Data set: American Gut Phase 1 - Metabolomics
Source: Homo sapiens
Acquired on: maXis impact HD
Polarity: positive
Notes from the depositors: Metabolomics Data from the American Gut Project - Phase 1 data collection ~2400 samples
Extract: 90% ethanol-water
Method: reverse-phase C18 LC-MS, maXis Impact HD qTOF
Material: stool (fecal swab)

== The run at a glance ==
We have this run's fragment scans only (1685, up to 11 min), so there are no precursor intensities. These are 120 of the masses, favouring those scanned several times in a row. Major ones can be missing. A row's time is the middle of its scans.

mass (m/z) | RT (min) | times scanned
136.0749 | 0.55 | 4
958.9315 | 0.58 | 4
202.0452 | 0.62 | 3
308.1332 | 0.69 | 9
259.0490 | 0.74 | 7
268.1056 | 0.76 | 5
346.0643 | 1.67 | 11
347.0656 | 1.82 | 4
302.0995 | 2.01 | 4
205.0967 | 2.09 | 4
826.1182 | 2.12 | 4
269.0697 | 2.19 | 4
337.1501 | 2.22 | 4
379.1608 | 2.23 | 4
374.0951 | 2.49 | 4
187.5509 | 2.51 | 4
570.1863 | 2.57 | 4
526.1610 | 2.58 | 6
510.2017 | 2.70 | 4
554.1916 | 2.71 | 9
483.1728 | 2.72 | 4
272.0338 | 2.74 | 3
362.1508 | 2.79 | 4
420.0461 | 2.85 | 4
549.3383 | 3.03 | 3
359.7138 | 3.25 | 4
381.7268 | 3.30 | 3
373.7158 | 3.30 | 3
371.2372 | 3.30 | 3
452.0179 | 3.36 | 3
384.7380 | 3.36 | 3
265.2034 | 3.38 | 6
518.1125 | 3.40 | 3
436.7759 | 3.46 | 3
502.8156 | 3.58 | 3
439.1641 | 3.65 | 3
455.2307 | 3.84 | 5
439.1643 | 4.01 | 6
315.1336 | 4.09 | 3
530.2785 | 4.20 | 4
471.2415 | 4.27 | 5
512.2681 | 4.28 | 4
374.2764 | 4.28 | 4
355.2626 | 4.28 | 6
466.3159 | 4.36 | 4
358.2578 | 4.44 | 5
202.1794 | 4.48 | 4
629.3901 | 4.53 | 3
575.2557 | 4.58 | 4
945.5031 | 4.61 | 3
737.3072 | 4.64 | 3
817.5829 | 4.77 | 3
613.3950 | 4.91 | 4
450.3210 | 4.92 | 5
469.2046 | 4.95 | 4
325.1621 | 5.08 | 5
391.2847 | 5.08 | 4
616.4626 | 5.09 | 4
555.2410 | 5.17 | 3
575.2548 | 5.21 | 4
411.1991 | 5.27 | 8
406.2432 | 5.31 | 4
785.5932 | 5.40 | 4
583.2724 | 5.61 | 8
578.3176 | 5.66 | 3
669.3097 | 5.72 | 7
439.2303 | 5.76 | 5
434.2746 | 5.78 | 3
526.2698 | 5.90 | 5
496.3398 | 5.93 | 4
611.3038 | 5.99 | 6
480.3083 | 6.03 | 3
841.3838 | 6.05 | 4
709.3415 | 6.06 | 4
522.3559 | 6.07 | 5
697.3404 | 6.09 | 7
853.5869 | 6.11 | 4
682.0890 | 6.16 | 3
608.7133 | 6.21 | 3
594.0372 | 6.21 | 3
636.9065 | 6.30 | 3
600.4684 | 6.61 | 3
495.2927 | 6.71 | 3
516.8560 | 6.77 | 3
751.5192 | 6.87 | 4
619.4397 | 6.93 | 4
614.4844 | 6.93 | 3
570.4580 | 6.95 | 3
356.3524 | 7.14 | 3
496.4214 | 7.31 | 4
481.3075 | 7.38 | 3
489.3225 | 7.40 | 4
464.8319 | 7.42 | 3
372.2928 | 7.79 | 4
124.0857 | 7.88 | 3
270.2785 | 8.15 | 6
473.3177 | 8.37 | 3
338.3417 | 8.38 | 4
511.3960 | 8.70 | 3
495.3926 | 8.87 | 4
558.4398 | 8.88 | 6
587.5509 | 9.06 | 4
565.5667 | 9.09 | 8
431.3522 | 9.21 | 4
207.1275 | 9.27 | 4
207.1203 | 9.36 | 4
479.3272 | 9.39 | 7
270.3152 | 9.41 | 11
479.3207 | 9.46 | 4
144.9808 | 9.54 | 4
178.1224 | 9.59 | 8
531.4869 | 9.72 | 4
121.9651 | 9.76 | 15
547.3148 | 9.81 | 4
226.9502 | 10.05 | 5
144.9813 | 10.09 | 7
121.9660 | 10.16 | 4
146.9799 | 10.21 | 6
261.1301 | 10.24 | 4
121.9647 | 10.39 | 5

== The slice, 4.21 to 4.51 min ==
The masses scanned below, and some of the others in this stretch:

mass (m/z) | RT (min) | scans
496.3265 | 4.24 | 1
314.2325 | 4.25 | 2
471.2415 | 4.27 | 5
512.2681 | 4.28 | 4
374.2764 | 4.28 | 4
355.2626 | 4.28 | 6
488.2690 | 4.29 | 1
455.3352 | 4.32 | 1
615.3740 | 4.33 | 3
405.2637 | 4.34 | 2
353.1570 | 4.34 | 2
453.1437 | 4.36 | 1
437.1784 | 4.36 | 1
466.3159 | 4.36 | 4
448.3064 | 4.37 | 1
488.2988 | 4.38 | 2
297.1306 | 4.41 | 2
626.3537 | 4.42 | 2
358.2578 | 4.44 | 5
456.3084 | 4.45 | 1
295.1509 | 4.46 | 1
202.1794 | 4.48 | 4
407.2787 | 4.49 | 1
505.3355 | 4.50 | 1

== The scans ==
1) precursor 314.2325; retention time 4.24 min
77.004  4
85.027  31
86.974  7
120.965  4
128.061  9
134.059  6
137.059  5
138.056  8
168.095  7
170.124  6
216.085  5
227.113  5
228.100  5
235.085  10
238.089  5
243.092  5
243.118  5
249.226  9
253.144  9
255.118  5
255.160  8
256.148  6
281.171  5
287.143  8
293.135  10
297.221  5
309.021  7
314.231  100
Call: Ion formula C17H32NO4+; adduct and structure open. A better scan would help confirm this.

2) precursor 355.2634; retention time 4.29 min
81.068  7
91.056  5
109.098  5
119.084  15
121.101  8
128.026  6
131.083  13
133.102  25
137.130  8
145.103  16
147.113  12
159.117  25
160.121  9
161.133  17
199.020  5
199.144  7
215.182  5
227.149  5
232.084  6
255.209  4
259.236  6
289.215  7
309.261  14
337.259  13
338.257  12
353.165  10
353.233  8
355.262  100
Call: Tentative composition C24H35O2+. Possibly formed in the source.

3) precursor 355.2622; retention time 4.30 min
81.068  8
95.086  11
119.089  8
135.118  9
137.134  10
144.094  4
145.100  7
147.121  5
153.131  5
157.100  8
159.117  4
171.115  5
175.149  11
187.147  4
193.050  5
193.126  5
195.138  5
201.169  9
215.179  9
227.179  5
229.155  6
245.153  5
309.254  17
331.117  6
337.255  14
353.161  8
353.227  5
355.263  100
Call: Ion formula C24H35O2+; adduct and structure open. Possibly formed in the source.

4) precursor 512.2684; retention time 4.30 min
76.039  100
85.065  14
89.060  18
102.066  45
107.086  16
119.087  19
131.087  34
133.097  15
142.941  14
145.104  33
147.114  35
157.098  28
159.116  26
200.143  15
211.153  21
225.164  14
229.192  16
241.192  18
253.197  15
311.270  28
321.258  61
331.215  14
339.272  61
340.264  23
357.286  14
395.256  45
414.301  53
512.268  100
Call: Tentative composition C26H42NO7S+. Estimated probability 0.56. Likely class: Steroids and steroid derivatives.
Candidates, with the chance of each: CC(CCC(=O)NCC(=O)O)C1CCC2C3CC=C4CC(OS(=O)(=O)O)CCC4(C)C3CCC12C as [M+H]+: 0.21; CC(CCC(=O)NCC(=O)O)C1CCC2C3C(O)CC4CC(OS(=O)(=O)O)CCC4(C)C3CCC12C as [M+H-H2O]+: 0.05; glycodeoxycholic acid 3-sulfate, CC(CCC(=O)NCC(=O)O)C1CCC2C3CCC4CC(OS(=O)(=O)O)CCC4(C)C3CC(O)C12C as [M+H-H2O]+: 0.03; none of these: 0.71
Peak formulas, by exact mass: 512.268 precursor; 414.301 C26H40NO3+ loss of H2O4S; 340.264 C23H34NO+ loss of C3H8O6S; 339.272 C21H39OS+ loss of C5H3NO6; 321.258 C24H33+; 253.197 C16H29S+; 225.164 C17H21+; 200.143 C14H18N+; 159.116 C12H15+; 145.104 C8H17S+; 107.086 C8H11+; 85.065 C5H9O+; 76.039 C2H6NO2+

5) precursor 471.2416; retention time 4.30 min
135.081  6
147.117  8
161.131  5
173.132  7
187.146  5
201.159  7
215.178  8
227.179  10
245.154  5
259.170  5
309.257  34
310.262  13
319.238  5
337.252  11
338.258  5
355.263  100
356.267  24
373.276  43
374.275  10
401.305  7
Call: C24H39O7S+; most likely C24H38O7S as [M+H]+. No structure assigned. Much of the strong signal is not assigned to this ion.

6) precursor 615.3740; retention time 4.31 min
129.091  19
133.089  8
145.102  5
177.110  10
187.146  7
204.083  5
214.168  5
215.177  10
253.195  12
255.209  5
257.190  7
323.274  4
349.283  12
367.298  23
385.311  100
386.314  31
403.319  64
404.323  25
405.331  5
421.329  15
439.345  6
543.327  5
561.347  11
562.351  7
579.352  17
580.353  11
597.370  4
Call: C32H55O11+; most likely C32H54O11 as [M+H]+. No structure assigned. A better scan would help confirm this. Estimated probability 0.77.
Peak formulas, by exact mass: 579.352 C32H51O9+ loss of 2 H2O; 421.329 C26H45O4+ loss of C6H10O7; 403.319 C26H43O3+; 385.311 C26H41O2+; 323.274 C24H35+; 257.190 C18H25O+; 255.209 C19H27+; 253.195 C19H25+; 145.102 C11H13+; 129.091 C7H13O2+

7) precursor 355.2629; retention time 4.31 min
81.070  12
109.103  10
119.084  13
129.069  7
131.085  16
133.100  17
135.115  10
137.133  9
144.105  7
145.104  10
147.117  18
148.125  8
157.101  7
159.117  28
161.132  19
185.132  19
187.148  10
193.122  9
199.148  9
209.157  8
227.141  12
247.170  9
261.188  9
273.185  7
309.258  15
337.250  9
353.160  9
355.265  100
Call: Neutral losses: CH2O2 to 309.258. Candidate ion formulas, none certain: C24H35O2+ 0.88. If C24H35O2+: assigned ions: 309.258 C23H33+, 273.185 C18H25O2+, 199.148 C15H19+, 193.122 C12H17O2+, 187.148 C14H19+, 185.132 C14H17+, 161.132 C12H17+, 159.117 C12H15+, 157.101 C12H13+, 147.117 C11H15+, 137.133 C10H17+, 133.100 C10H13+, 131.085 C10H11+, 129.069 C10H9+, 81.070 C6H9+. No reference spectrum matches.

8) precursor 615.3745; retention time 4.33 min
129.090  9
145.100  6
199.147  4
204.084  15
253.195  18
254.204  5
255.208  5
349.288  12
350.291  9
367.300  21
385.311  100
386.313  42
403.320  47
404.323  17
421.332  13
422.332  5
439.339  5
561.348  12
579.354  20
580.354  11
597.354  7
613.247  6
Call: Ion formula C32H55O11+; adduct and structure open. A better scan would help confirm this.

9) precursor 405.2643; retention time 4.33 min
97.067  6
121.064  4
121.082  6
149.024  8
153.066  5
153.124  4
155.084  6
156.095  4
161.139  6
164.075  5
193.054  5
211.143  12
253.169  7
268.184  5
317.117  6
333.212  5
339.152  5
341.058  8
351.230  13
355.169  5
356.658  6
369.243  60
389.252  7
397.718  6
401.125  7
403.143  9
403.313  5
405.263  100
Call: Tentative composition C24H37O5+. Estimated probability 0.57.
Peak formulas, by exact mass: 405.263 precursor; 369.243 C24H33O3+ loss of 2 H2O; 351.230 C24H31O2+ loss of 3 H2O; 155.084 C12H11+; 121.064 C8H9O+

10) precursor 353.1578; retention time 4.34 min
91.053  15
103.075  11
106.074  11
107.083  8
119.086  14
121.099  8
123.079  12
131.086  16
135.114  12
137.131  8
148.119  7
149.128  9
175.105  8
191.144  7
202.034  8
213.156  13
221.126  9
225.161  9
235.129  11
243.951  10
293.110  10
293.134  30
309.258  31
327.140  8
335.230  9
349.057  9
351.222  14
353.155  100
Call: Ion formula C16H26NaO7+; adduct and structure open. A better scan would help confirm this.

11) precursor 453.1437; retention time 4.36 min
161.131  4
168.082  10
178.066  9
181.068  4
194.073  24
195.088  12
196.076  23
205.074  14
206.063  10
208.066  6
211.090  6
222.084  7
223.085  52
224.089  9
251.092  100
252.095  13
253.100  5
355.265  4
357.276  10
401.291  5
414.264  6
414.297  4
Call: C22H22ClN6O3+; most likely C22H21ClN6O3 as [M+H]+. No structure assigned. Estimated probability 0.91. Likely class: Benzene and substituted derivatives.
Candidates for C22H21ClN6O3 [M+H]+, with the chance of each: CCCCc1nc(Cl)c(C(=O)O)n1Cc1ccc(-c2ccccc2-c2nn[nH]n2)c(O)c1 (in silico): 0.09; CCCCc1nc(Cl)c(C(=O)O)n1Cc1ccc(-c2ccc(O)cc2-c2nn[nH]n2)cc1: 0.08; CCCCc1nc(Cl)c(C(=O)O)n1Cc1ccc(-c2cc(O)ccc2-c2nn[nH]n2)cc1 (in silico): 0.04; none of these: 0.79
Peak formulas, by exact mass: 251.092 C14H11N4O+; 223.085 C14H11N2O+; 205.074 C8H14ClN2O2+; 196.076 C10H13ClN2+•; 194.073 C11H13ClN+; 161.131 C12H17+

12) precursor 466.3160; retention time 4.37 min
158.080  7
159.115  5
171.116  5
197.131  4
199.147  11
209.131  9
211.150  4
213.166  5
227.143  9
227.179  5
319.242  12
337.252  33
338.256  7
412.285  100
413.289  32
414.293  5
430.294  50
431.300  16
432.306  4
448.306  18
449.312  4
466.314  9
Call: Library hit: glycocholic acid; C26H43NO6; [M+H]+; CC(CCC(=O)NCC(=O)O)C1CCC2C3C(O)CC4CC(O)CCC4(C)C3CC(O)C12C. A positional isomer or stereoisomer could give the same spectrum. Class: Steroids and steroid derivatives.
Peak formulas, by exact mass: 466.314 precursor; 448.306 C26H42NO5+ loss of H2O; 430.294 C26H40NO4+ loss of 2 H2O; 412.285 C26H38NO3+ loss of 3 H2O; 337.252 C24H33O+; 319.242 C24H31+; 227.179 C17H23+; 227.143 C16H19O+; 209.131 C16H17+; 199.147 C15H19+; 171.116 C13H15+; 158.080 C7H12NO3+ (piece *C(C)CCC(=O)NCC(=O)O)

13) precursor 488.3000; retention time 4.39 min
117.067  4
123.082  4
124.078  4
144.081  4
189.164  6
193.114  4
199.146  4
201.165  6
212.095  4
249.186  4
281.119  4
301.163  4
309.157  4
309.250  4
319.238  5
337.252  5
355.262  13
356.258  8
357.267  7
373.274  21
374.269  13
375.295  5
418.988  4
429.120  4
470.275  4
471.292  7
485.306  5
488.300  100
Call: Elutes with scan 12, and together they fit one molecule, C26H43NO6, as [M+H]+ there and [M+Na]+ here. Going by this scan only: Tentative composition C28H42NO6+.

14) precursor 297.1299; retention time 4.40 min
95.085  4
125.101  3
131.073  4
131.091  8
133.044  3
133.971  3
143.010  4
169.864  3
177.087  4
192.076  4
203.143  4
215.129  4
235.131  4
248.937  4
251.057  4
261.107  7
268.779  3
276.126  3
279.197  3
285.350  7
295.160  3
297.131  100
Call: Ion formula C13H22NaO6+; adduct and structure open. A better scan would help confirm this.

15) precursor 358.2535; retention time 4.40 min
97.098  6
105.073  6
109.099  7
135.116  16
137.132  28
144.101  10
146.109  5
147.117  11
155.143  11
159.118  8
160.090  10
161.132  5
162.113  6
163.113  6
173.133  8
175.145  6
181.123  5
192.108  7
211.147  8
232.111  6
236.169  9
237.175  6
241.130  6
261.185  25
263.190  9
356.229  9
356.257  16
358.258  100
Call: Fragments with one fitting formula: 173.133 C13H17+, 161.132 C12H17+, 155.143 C10H19O+, 147.117 C11H15+, 137.132 C10H17+. No confident formula. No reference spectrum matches.

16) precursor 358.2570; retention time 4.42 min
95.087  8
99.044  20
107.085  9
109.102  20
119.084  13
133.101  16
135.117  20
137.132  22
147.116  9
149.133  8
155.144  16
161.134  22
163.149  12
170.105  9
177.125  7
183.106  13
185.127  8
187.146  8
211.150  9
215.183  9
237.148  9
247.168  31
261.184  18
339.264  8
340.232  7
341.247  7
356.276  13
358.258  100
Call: Tentative composition C19H36NO5+. A better scan would help confirm this.

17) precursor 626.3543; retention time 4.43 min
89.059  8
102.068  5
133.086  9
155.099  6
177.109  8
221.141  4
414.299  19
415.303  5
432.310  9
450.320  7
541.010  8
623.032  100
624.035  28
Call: Tentative composition C32H52NO11+. Much of the strong signal is not assigned to this ion.

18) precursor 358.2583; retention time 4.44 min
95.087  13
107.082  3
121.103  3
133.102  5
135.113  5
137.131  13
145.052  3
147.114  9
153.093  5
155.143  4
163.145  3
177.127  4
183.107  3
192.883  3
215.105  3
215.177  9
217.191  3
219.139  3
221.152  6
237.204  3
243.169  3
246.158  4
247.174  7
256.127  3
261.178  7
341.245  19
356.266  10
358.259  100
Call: Tentative composition C19H36NO5+. A better scan would help confirm this.

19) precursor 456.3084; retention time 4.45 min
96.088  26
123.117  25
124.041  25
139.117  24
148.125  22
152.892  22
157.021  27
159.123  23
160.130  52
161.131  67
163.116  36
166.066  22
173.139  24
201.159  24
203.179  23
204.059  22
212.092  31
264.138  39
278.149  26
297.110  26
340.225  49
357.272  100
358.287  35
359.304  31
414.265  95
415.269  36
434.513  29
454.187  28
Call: Fragments with one fitting formula: 173.139 C7H17N4O+, 161.131 C12H17+, 123.117 C9H15+. No confident formula. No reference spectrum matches.

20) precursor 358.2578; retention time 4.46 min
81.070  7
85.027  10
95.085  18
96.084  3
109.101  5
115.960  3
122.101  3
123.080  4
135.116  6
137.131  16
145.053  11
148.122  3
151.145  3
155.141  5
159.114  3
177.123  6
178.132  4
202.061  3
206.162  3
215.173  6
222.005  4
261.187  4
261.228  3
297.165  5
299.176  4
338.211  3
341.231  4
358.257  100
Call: Tentative composition C19H36NO5+. A better scan would help confirm this.

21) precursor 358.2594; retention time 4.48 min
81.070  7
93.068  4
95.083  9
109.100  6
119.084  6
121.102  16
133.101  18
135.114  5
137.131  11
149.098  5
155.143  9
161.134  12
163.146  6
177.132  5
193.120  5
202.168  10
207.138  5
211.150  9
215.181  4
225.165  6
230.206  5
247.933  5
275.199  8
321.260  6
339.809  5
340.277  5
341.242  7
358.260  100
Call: Tentative composition C19H36NO5+.

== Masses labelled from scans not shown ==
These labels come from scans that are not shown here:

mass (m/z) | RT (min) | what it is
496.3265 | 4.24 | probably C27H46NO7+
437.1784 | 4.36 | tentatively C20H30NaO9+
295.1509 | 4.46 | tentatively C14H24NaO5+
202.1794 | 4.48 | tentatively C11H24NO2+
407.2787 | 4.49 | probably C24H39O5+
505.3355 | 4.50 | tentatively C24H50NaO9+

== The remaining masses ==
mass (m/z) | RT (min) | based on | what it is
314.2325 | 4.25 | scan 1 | probably C17H32NO4+
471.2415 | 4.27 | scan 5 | probably C24H38O7S [M+H]+ (the spectrum may be mixed)
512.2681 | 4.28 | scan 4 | tentatively C26H42NO7S+
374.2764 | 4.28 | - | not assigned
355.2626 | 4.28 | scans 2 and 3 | tentatively C24H35O2+
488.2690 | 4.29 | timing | probably [M+NH4]+ of the molecule that gives 471.2415 (C24H38O7S)
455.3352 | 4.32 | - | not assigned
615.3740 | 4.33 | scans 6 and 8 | probably C32H54O11 [M+H]+
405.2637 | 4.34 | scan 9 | tentatively C24H37O5+
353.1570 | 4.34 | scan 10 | probably C16H26NaO7+
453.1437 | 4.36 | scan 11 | probably C22H21ClN6O3 [M+H]+
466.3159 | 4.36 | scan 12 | putatively glycocholic acid, C26H43NO6 [M+H]+
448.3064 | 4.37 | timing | probably [M+H-H2O]+ of the molecule that gives 466.3159 (putatively glycocholic acid)
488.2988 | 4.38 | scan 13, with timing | tentatively C28H42NO6+, though it may just be [M+Na]+ of the molecule that gives 466.3159 (putatively glycocholic acid)
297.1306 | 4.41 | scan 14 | probably C13H22NaO6+
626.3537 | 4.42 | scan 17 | tentatively C32H52NO11+ (the spectrum may be mixed)
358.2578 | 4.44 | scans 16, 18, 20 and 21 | tentatively C19H36NO5+
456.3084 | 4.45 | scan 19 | not assigned

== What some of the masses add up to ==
- At 4.27 min, 2 masses probably come from one molecule, C24H38O7S: 471.2415 [M+H]+ and 488.2690 [M+NH4]+.
- At 4.36 min, 2 masses probably come from one molecule, putatively glycocholic acid (C26H43NO6): 466.3159 [M+H]+ and 448.3064 [M+H-H2O]+.